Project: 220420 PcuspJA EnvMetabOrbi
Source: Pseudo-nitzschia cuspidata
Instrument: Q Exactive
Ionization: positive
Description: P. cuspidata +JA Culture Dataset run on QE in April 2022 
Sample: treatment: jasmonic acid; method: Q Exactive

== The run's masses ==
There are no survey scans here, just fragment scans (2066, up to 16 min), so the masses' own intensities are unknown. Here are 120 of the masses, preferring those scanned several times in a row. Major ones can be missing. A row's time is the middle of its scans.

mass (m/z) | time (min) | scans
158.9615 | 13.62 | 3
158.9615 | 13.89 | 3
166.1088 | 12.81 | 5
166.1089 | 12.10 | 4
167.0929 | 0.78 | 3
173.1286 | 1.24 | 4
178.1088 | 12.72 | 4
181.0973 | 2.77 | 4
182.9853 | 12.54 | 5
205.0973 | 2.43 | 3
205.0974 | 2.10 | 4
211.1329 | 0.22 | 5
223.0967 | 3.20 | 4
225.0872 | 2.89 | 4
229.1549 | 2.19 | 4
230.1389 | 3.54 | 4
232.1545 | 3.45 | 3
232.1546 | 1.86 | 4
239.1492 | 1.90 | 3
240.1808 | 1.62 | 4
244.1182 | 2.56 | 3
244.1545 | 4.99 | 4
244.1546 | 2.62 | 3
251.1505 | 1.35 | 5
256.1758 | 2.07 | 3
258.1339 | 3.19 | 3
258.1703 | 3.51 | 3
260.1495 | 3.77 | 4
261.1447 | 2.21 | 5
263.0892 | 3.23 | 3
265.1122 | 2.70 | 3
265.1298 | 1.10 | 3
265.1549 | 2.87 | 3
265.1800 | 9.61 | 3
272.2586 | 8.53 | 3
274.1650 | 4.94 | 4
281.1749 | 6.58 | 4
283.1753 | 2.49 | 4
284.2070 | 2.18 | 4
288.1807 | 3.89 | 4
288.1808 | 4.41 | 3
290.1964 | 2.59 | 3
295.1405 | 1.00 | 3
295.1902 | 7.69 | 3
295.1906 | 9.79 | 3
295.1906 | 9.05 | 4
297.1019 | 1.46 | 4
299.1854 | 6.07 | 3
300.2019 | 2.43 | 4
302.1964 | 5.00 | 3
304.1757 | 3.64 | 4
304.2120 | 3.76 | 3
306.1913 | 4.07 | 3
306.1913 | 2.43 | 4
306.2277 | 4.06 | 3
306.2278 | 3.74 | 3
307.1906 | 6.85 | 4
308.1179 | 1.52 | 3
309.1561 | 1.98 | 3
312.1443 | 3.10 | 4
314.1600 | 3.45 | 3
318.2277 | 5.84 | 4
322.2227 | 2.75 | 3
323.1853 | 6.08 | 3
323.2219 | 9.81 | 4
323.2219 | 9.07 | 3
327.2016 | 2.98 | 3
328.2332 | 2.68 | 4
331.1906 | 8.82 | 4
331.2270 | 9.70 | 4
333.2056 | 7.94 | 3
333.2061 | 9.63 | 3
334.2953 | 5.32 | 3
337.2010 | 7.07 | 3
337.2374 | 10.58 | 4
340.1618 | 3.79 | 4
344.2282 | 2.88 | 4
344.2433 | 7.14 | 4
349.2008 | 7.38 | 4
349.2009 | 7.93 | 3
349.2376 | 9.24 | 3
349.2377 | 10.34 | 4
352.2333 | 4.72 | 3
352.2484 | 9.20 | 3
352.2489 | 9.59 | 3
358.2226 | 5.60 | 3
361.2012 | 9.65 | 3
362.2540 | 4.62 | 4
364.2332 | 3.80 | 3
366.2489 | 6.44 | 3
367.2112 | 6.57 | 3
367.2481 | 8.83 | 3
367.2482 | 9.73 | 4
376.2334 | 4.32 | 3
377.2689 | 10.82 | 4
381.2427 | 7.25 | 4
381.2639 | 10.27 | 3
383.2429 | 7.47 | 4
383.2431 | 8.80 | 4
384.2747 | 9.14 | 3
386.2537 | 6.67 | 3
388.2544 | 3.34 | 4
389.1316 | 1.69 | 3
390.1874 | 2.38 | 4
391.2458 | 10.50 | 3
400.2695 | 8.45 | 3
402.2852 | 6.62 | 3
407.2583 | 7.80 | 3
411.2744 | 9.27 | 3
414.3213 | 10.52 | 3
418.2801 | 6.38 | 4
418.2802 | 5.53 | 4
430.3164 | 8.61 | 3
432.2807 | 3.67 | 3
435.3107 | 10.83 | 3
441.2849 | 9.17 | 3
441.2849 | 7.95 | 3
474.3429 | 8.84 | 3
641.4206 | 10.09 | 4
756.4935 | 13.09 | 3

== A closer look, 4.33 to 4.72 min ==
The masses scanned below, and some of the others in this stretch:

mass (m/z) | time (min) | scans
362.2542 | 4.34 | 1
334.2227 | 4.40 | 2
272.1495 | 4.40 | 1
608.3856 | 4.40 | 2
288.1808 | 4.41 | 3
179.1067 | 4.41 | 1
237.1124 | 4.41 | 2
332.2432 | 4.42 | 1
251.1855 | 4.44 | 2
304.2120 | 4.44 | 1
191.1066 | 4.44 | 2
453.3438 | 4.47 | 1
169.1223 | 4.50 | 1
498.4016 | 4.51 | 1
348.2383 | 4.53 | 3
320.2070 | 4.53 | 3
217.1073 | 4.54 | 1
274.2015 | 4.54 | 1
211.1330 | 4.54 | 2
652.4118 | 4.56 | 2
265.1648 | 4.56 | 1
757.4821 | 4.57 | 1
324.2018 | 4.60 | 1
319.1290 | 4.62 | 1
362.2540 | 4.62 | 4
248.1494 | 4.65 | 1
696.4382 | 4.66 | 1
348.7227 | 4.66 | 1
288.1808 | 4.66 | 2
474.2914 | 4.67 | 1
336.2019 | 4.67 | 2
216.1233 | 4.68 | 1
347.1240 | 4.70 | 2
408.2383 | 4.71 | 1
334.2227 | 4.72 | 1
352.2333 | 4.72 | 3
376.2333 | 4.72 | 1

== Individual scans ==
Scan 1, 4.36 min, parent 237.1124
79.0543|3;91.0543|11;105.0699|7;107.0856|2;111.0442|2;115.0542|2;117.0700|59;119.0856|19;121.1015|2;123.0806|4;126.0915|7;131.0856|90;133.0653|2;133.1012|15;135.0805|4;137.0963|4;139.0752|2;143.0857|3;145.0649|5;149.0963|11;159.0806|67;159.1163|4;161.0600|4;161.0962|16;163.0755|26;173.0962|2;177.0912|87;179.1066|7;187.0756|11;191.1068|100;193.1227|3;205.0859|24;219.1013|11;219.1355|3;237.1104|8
Composition C13H17O4+; not identified further.
Fragment ions:
91.0543: C7H7+
105.0699: C8H9+
117.0700: C9H9+
119.0856: C9H11+
131.0856: C10H11+
135.0805: C9H11O+
145.0649: C10H9O+ loss of C3H8O3
149.0963: C10H13O+ loss of C3H4O3
159.0806: C11H11O+ loss of C2H6O3
161.0600: C10H9O2+ loss of C3H8O2
161.0962: C11H13O+ loss of C2H4O3
163.0755: C10H11O2+ loss of C3H6O2
177.0912: C11H13O2+ loss of C2H4O2
179.1066: C11H15O2+ loss of C2H2O2
187.0756: C12H11O2+
191.1068: C12H15O2+ loss of CH2O2
205.0859: C12H13O3+ loss of CH4O
219.1013: C13H15O3+ loss of H2O
237.1104: precursor

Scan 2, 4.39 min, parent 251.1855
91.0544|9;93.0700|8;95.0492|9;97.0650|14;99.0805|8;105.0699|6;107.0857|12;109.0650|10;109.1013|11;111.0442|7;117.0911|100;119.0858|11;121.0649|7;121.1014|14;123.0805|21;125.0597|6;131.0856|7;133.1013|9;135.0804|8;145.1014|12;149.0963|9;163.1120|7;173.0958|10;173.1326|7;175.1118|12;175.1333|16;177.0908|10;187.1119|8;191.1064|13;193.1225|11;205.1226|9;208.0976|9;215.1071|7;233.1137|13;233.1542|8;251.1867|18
Ion C12H27O5+, likely [M+H]+ of C12H26O5; structure open.
Structure candidates for C12H26O5 [M+H]+, most likely first:
Tetrapropylene glycol, CC(O)COC(C)COC(C)COC(C)CO 16%
3-[3-[3-(3-hydroxypropoxy)propoxy]propoxy]propan-1-ol, OCCCOCCCOCCCOCCCO 7%
CC(O)COC(C)COCC(C)OCC(C)O 6%
CC(O)COCC(C)OC(C)COCC(C)O 4%
none of these 67%
Fragment ions:
91.0544: C7H7+
93.0700: C7H9+
95.0492: C6H7O+
97.0650: C6H9O+
99.0805: C6H11O+
105.0699: C8H9+
107.0857: C8H11+
109.0650: C7H9O+
109.1013: C8H13+
111.0442: C6H7O2+
117.0911: C6H13O2+
119.0858: C9H11+
121.0649: C8H9O+
125.0597: C7H9O2+
131.0856: C10H11+
135.0804: C9H11O+
149.0963: C10H13O+
163.1120: C11H15O+
175.1333: C9H19O3+ loss of C3H8O2
251.1867: precursor

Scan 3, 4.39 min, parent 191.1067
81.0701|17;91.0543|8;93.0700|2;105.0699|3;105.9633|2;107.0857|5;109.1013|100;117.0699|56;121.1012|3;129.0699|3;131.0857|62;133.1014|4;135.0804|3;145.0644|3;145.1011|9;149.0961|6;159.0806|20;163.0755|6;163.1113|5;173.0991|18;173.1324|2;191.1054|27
Composition C12H15O2+; not identified further.
Fragment ions:
81.0701: C6H9+
91.0543: C7H7+
107.0857: C8H11+ loss of C4H4O2
109.1013: C8H13+ loss of C4H2O2
117.0699: C9H9+ loss of C3H6O2
131.0857: C10H11+ loss of C2H4O2
145.1011: C11H13+ loss of CH2O2
149.0961: C10H13O+ loss of C2H2O
159.0806: C11H11O+ loss of CH4O
163.0755: C10H11O2+ loss of C2H4
163.1113: C11H15O+ loss of CO
191.1054: precursor

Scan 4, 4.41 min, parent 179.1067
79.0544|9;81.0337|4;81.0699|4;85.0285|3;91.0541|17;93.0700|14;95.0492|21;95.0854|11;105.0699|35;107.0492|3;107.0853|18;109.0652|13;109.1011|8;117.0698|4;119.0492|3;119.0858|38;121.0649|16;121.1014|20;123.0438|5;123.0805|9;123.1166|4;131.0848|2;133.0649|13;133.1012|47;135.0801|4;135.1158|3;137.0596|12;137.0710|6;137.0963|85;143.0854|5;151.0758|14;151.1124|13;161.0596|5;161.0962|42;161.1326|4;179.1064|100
Composition C11H15O2+; not identified further. Class: Organooxygen compounds.
Fragment ions:
79.0544: C6H7+
81.0337: C5H5O+ loss of C6H10O
81.0699: C6H9+ loss of C5H6O2
91.0541: C7H7+ loss of C4H8O2
93.0700: C7H9+ loss of C4H6O2
95.0492: C6H7O+ loss of C5H8O
95.0854: C7H11+ loss of C4H4O2
105.0699: C8H9+ loss of C3H6O2
107.0853: C8H11+ loss of C3H4O2
109.0652: C7H9O+ loss of C4H6O
109.1011: C8H13+ loss of C3H2O2
117.0698: C9H9+ loss of C2H6O2
119.0858: C9H11+ loss of C2H4O2
121.0649: C8H9O+ loss of C3H6O
123.0438: C7H7O2+ loss of C4H8
123.1166: C9H15+ loss of C2O2
133.0649: C9H9O+ loss of C2H6O
135.0801: C9H11O+ loss of C2H4O
137.0596: C8H9O2+ loss of C3H6
143.0854: C11H11+ loss of 2 H2O
151.0758: C9H11O2+ loss of C2H4
151.1124: C10H15O+ loss of CO
161.0962: C11H13O+ loss of H2O
179.1064: precursor

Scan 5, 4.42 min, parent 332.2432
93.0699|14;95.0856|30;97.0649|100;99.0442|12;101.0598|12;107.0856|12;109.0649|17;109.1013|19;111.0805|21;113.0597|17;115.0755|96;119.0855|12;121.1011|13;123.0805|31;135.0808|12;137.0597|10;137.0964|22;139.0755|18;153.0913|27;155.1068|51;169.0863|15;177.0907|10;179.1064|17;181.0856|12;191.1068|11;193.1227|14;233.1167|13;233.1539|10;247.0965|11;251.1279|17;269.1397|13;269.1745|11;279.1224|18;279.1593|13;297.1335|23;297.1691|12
Ion C17H34NO5+, likely [M+NH4]+ of C17H30O5; structure open.
Fragment ions:
93.0699: C7H9+
95.0856: C7H11+
97.0649: C6H9O+
99.0442: C5H7O2+
101.0598: C5H9O2+
107.0856: C8H11+
109.0649: C7H9O+
109.1013: C8H13+
111.0805: C7H11O+
113.0597: C6H9O2+
115.0755: C6H11O2+
119.0855: C9H11+
135.0808: C9H11O+
137.0597: C8H9O2+
139.0755: C8H11O2+
153.0913: C9H13O2+
155.1068: C9H15O2+
169.0863: C9H13O3+
177.0907: C11H13O2+
179.1064: C11H15O2+
181.0856: C10H13O3+
233.1539: C15H21O2+
269.1745: C15H25O4+

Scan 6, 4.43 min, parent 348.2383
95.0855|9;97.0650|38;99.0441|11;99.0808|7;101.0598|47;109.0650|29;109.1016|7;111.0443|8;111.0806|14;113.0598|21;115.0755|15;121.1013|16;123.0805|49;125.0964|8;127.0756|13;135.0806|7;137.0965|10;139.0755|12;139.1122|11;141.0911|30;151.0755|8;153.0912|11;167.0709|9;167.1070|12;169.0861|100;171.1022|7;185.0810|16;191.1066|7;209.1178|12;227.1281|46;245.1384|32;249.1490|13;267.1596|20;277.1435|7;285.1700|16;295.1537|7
Ion C17H34NO6+, likely [M+NH4]+ of C17H30O6; structure open.
Fragment ions:
95.0855: C7H11+
97.0650: C6H9O+
99.0441: C5H7O2+
99.0808: C6H11O+
101.0598: C5H9O2+
109.0650: C7H9O+
109.1016: C8H13+
111.0443: C6H7O2+
111.0806: C7H11O+
113.0598: C6H9O2+
115.0755: C6H11O2+
125.0964: C8H13O+
127.0756: C7H11O2+
135.0806: C9H11O+
139.0755: C8H11O2+
139.1122: C9H15O+
141.0911: C8H13O2+
151.0755: C9H11O2+
153.0912: C9H13O2+
167.0709: C9H11O3+
167.1070: C10H15O2+
169.0861: C9H13O3+
171.1022: C9H15O3+
185.0810: C9H13O4+
191.1066: C12H15O2+
245.1384: C12H21O5+
249.1490: C15H21O3+
267.1596: C15H23O4+
285.1700: C15H25O5+

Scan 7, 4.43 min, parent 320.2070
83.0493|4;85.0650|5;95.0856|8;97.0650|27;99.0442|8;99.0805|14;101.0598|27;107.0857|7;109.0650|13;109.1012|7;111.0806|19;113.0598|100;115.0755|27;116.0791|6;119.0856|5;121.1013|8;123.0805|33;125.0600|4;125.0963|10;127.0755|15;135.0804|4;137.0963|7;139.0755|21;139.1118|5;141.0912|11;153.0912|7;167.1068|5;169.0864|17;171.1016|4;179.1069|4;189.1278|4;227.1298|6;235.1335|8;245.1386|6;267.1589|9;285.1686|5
Composition C15H30NO6+; not identified further.
Fragment ions:
83.0493: C5H7O+
85.0650: C5H9O+
95.0856: C7H11+
97.0650: C6H9O+
99.0442: C5H7O2+
99.0805: C6H11O+
101.0598: C5H9O2+
107.0857: C8H11+
109.0650: C7H9O+
109.1012: C8H13+
111.0806: C7H11O+
113.0598: C6H9O2+
115.0755: C6H11O2+
119.0856: C9H11+
125.0600: C7H9O2+
125.0963: C8H13O+
127.0755: C7H11O2+
135.0804: C9H11O+
139.0755: C8H11O2+
139.1118: C9H15O+
141.0912: C8H13O2+
153.0912: C9H13O2+
167.1068: C10H15O2+
169.0864: C9H13O3+
171.1016: C9H15O3+
189.1278: C13H17O+
235.1335: C14H19O3+
245.1386: C12H21O5+ loss of C3H9NO
267.1589: C15H23O4+ loss of 2 H2O + NH3

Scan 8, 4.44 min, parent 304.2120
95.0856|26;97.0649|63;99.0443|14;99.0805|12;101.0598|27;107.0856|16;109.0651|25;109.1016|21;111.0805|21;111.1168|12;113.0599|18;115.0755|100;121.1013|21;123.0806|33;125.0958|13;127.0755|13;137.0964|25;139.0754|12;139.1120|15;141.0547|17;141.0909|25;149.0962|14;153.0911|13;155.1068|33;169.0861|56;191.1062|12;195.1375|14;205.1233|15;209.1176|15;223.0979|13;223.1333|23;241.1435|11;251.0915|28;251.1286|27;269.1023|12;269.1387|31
Ion formula probably C15H30NO5+.
Fragment ions:
95.0856: C7H11+
97.0649: C6H9O+
99.0443: C5H7O2+
99.0805: C6H11O+
101.0598: C5H9O2+
107.0856: C8H11+
109.0651: C7H9O+
109.1016: C8H13+
111.0805: C7H11O+
111.1168: C8H15+
113.0599: C6H9O2+
115.0755: C6H11O2+
125.0958: C8H13O+
127.0755: C7H11O2+
139.0754: C8H11O2+
139.1120: C9H15O+
141.0547: C7H9O3+
141.0909: C8H13O2+
149.0962: C10H13O+
153.0911: C9H13O2+
155.1068: C9H15O2+
191.1062: C12H15O2+
195.1375: C12H19O2+
205.1233: C13H17O2+
209.1176: C12H17O3+
223.1333: C13H19O3+
241.1435: C13H21O4+

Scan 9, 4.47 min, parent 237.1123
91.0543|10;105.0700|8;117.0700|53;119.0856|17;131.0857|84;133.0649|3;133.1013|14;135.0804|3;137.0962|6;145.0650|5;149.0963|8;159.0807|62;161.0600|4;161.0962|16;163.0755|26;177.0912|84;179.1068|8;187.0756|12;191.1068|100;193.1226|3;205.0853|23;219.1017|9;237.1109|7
Composition C13H17O4+; not identified further.
Fragment ions:
91.0543: C7H7+
105.0700: C8H9+
117.0700: C9H9+
119.0856: C9H11+
131.0857: C10H11+
145.0650: C10H9O+ loss of C3H8O3
149.0963: C10H13O+ loss of C3H4O3
159.0807: C11H11O+ loss of C2H6O3
161.0962: C11H13O+ loss of C2H4O3
163.0755: C10H11O2+ loss of C3H6O2
177.0912: C11H13O2+ loss of C2H4O2
179.1068: C11H15O2+ loss of C2H2O2
187.0756: C12H11O2+
191.1068: C12H15O2+ loss of CH2O2
205.0853: C12H13O3+ loss of CH4O
219.1017: C13H15O3+ loss of H2O
237.1109: precursor

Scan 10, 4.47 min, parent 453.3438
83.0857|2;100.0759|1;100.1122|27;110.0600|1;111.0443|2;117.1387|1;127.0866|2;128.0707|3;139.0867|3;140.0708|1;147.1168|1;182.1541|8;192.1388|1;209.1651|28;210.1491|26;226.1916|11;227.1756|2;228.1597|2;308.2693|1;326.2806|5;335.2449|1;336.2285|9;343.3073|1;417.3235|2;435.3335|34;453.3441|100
Composition C24H45N4O4+; not identified further.
Fragment ions:
83.0857: C6H11+
100.1122: C6H14N+
111.0443: C6H7O2+
127.0866: C6H11N2O+
128.0707: C6H10NO2+
139.0867: C7H11N2O+
182.1541: C11H20NO+
209.1651: C12H21N2O+
210.1491: C12H20NO2+
226.1916: C12H24N3O+
227.1756: C12H23N2O2+
228.1597: C12H22NO3+
326.2806: C18H36N3O2+
335.2449: C18H31N4O2+
336.2285: C18H30N3O3+
417.3235: C24H41N4O2+ loss of 2 H2O
435.3335: C24H43N4O3+ loss of H2O
453.3441: precursor

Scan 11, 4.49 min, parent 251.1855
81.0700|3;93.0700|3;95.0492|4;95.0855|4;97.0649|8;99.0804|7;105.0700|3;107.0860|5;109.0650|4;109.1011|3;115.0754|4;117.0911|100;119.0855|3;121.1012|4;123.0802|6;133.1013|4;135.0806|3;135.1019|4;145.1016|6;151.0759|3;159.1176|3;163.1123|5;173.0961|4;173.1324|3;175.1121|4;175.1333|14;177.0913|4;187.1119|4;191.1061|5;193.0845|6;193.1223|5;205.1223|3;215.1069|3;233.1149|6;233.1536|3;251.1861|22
Ion C12H27O5+, likely [M+H]+ of C12H26O5; structure open. Class: Organooxygen compounds.
Structure candidates for C12H26O5 [M+H]+, most likely first:
Tetrapropylene glycol, CC(O)COC(C)COC(C)COC(C)CO 16%
3-[3-[3-(3-hydroxypropoxy)propoxy]propoxy]propan-1-ol, OCCCOCCCOCCCOCCCO 7%
CC(O)COC(C)COCC(C)OCC(C)O 6%
CC(O)COCC(C)OC(C)COCC(C)O 4%
none of these 67%
Fragment ions:
95.0492: C6H7O+
97.0649: C6H9O+
99.0804: C6H11O+
107.0860: C8H11+
115.0754: C6H11O2+
117.0911: C6H13O2+
135.1019: C6H15O3+
163.1123: C11H15O+
175.1333: C9H19O3+ loss of C3H8O2
251.1861: precursor

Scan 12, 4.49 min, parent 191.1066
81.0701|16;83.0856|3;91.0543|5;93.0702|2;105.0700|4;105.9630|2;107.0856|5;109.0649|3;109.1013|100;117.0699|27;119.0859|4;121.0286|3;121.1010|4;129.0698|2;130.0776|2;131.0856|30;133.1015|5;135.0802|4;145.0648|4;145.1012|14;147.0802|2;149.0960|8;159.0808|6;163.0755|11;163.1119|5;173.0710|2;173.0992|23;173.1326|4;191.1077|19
Composition C12H15O2+; not identified further.
Fragment ions:
81.0701: C6H9+
91.0543: C7H7+
105.0700: C8H9+ loss of C4H6O2
107.0856: C8H11+ loss of C4H4O2
109.1013: C8H13+ loss of C4H2O2
117.0699: C9H9+ loss of C3H6O2
131.0856: C10H11+ loss of C2H4O2
145.1012: C11H13+ loss of CH2O2
149.0960: C10H13O+ loss of C2H2O
159.0808: C11H11O+ loss of CH4O
163.0755: C10H11O2+ loss of C2H4
163.1119: C11H15O+ loss of CO
191.1077: precursor

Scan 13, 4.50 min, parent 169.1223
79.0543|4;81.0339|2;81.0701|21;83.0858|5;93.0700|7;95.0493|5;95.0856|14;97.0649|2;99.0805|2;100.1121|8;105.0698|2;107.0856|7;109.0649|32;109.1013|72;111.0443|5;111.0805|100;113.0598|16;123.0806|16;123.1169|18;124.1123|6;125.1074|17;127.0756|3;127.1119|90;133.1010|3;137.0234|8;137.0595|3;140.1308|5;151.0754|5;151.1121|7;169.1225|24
Composition C10H17O2+; not identified further.
Fragment ions:
79.0543: C6H7+ loss of C4H10O2
81.0701: C6H9+ loss of C4H8O2
83.0858: C6H11+ loss of C4H6O2
93.0700: C7H9+ loss of C3H8O2
95.0493: C6H7O+ loss of C4H10O
95.0856: C7H11+ loss of C3H6O2
107.0856: C8H11+ loss of C2H6O2
109.0649: C7H9O+ loss of C3H8O
109.1013: C8H13+ loss of C2H4O2
111.0443: C6H7O2+ loss of C4H10
111.0805: C7H11O+ loss of C3H6O
113.0598: C6H9O2+ loss of C4H8
123.1169: C9H15+ loss of CH2O2
127.1119: C8H15O+ loss of C2H2O
151.1121: C10H15O+ loss of H2O
169.1225: precursor

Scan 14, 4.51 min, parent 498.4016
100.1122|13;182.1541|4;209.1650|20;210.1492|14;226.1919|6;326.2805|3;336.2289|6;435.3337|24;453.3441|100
Ion formula probably C25H56NO8+. The call may need more than this one scan.

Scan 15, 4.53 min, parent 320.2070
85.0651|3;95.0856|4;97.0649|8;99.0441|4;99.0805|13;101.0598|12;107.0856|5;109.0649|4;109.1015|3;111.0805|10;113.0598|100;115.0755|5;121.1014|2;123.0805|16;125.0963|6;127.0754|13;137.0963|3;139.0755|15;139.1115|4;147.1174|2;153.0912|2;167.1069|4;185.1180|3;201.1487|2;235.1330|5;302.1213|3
Ion C15H30NO6+, likely [M+NH4]+ of C15H26O6; structure open.
Structure candidates for C15H26O6 [M+NH4]+, most likely first:
CC1(C)OCC(C2OC(C)(C)OC2C2COC(C)(C)O2)O1 13%
none of these 87%
Fragment ions:
95.0856: C7H11+
97.0649: C6H9O+
99.0805: C6H11O+
101.0598: C5H9O2+
107.0856: C8H11+
109.0649: C7H9O+
111.0805: C7H11O+
113.0598: C6H9O2+
115.0755: C6H11O2+
125.0963: C8H13O+
127.0754: C7H11O2+
139.0755: C8H11O2+
235.1330: C14H19O3+

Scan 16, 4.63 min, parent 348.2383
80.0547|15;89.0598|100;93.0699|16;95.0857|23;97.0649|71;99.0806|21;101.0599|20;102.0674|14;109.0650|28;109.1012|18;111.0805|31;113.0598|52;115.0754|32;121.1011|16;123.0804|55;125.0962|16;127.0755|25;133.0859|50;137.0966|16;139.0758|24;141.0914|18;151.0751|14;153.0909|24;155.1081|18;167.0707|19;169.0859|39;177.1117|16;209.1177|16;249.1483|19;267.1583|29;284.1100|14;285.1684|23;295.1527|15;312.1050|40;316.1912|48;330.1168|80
Ion C17H34NO6+, likely [M+NH4]+ of C17H30O6; structure open.
Fragment ions:
89.0598: C4H9O2+
93.0699: C7H9+
95.0857: C7H11+
97.0649: C6H9O+
99.0806: C6H11O+
101.0599: C5H9O2+
109.0650: C7H9O+
109.1012: C8H13+
111.0805: C7H11O+
113.0598: C6H9O2+
115.0754: C6H11O2+
125.0962: C8H13O+
127.0755: C7H11O2+
139.0758: C8H11O2+
141.0914: C8H13O2+
151.0751: C9H11O2+
153.0909: C9H13O2+
167.0707: C9H11O3+
169.0859: C9H13O3+
177.1117: C8H17O4+
249.1483: C15H21O3+

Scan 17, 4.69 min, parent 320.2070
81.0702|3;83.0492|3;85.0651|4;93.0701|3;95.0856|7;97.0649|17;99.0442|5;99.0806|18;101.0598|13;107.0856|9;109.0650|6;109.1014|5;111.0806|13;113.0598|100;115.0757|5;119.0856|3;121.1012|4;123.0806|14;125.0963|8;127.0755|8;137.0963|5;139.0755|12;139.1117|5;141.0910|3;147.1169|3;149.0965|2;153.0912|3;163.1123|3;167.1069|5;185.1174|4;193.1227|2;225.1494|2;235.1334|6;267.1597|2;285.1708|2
Composition C15H30NO6+; not identified further.
Fragment ions:
85.0651: C5H9O+
95.0856: C7H11+
97.0649: C6H9O+
99.0442: C5H7O2+
99.0806: C6H11O+
101.0598: C5H9O2+
107.0856: C8H11+
109.0650: C7H9O+
109.1014: C8H13+
111.0806: C7H11O+
113.0598: C6H9O2+
115.0757: C6H11O2+
125.0963: C8H13O+
127.0755: C7H11O2+
139.0755: C8H11O2+
139.1117: C9H15O+
167.1069: C10H15O2+
185.1174: C10H17O3+
235.1334: C14H19O3+

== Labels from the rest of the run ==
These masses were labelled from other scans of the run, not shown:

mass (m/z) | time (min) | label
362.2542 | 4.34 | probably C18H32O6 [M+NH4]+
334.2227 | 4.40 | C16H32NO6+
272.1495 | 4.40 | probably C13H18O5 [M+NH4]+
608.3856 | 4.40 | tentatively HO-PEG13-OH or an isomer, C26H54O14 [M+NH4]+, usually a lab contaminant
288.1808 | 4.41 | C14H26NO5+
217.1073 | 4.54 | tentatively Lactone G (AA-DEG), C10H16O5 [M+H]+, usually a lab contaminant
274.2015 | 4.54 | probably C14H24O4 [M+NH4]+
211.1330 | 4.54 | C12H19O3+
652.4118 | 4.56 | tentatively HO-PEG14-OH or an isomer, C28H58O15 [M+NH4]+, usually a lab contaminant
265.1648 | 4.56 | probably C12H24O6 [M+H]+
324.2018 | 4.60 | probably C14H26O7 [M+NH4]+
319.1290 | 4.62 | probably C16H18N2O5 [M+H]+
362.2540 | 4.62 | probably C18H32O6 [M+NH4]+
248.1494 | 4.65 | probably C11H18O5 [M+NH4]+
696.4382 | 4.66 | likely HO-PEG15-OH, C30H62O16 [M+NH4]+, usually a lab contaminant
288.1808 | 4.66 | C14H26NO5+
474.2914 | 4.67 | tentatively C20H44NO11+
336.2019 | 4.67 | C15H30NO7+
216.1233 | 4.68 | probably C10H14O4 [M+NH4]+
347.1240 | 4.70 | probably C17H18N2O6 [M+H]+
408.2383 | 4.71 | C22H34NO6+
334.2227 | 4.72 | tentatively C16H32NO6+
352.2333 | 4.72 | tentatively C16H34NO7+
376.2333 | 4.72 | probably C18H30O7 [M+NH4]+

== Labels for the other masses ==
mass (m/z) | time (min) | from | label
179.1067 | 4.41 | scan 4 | C11H15O2+
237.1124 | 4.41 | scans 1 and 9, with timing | probably [M+H-H2O]+ of the molecule that gives 272.1495 (C13H18O5)
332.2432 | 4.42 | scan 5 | probably C17H30O5 [M+NH4]+
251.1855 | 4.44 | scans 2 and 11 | probably C12H26O5 [M+H]+
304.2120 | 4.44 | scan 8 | tentatively C15H30NO5+
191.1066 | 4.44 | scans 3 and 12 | C12H15O2+
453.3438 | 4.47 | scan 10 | C24H45N4O4+
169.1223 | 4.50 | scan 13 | C10H17O2+
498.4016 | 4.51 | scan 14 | tentatively C25H56NO8+
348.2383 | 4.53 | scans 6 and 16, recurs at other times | probably C17H30O6 [M+NH4]+ (perhaps background, or a peak's tail)
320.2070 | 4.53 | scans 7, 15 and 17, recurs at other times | probably C15H26O6 [M+NH4]+ (perhaps background, or a peak's tail)
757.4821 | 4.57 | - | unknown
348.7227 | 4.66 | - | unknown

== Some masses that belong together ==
- At 4.40 min, 2 masses probably come from one molecule, C13H18O5: 272.1495 [M+NH4]+ and 237.1124 [M+H-H2O]+.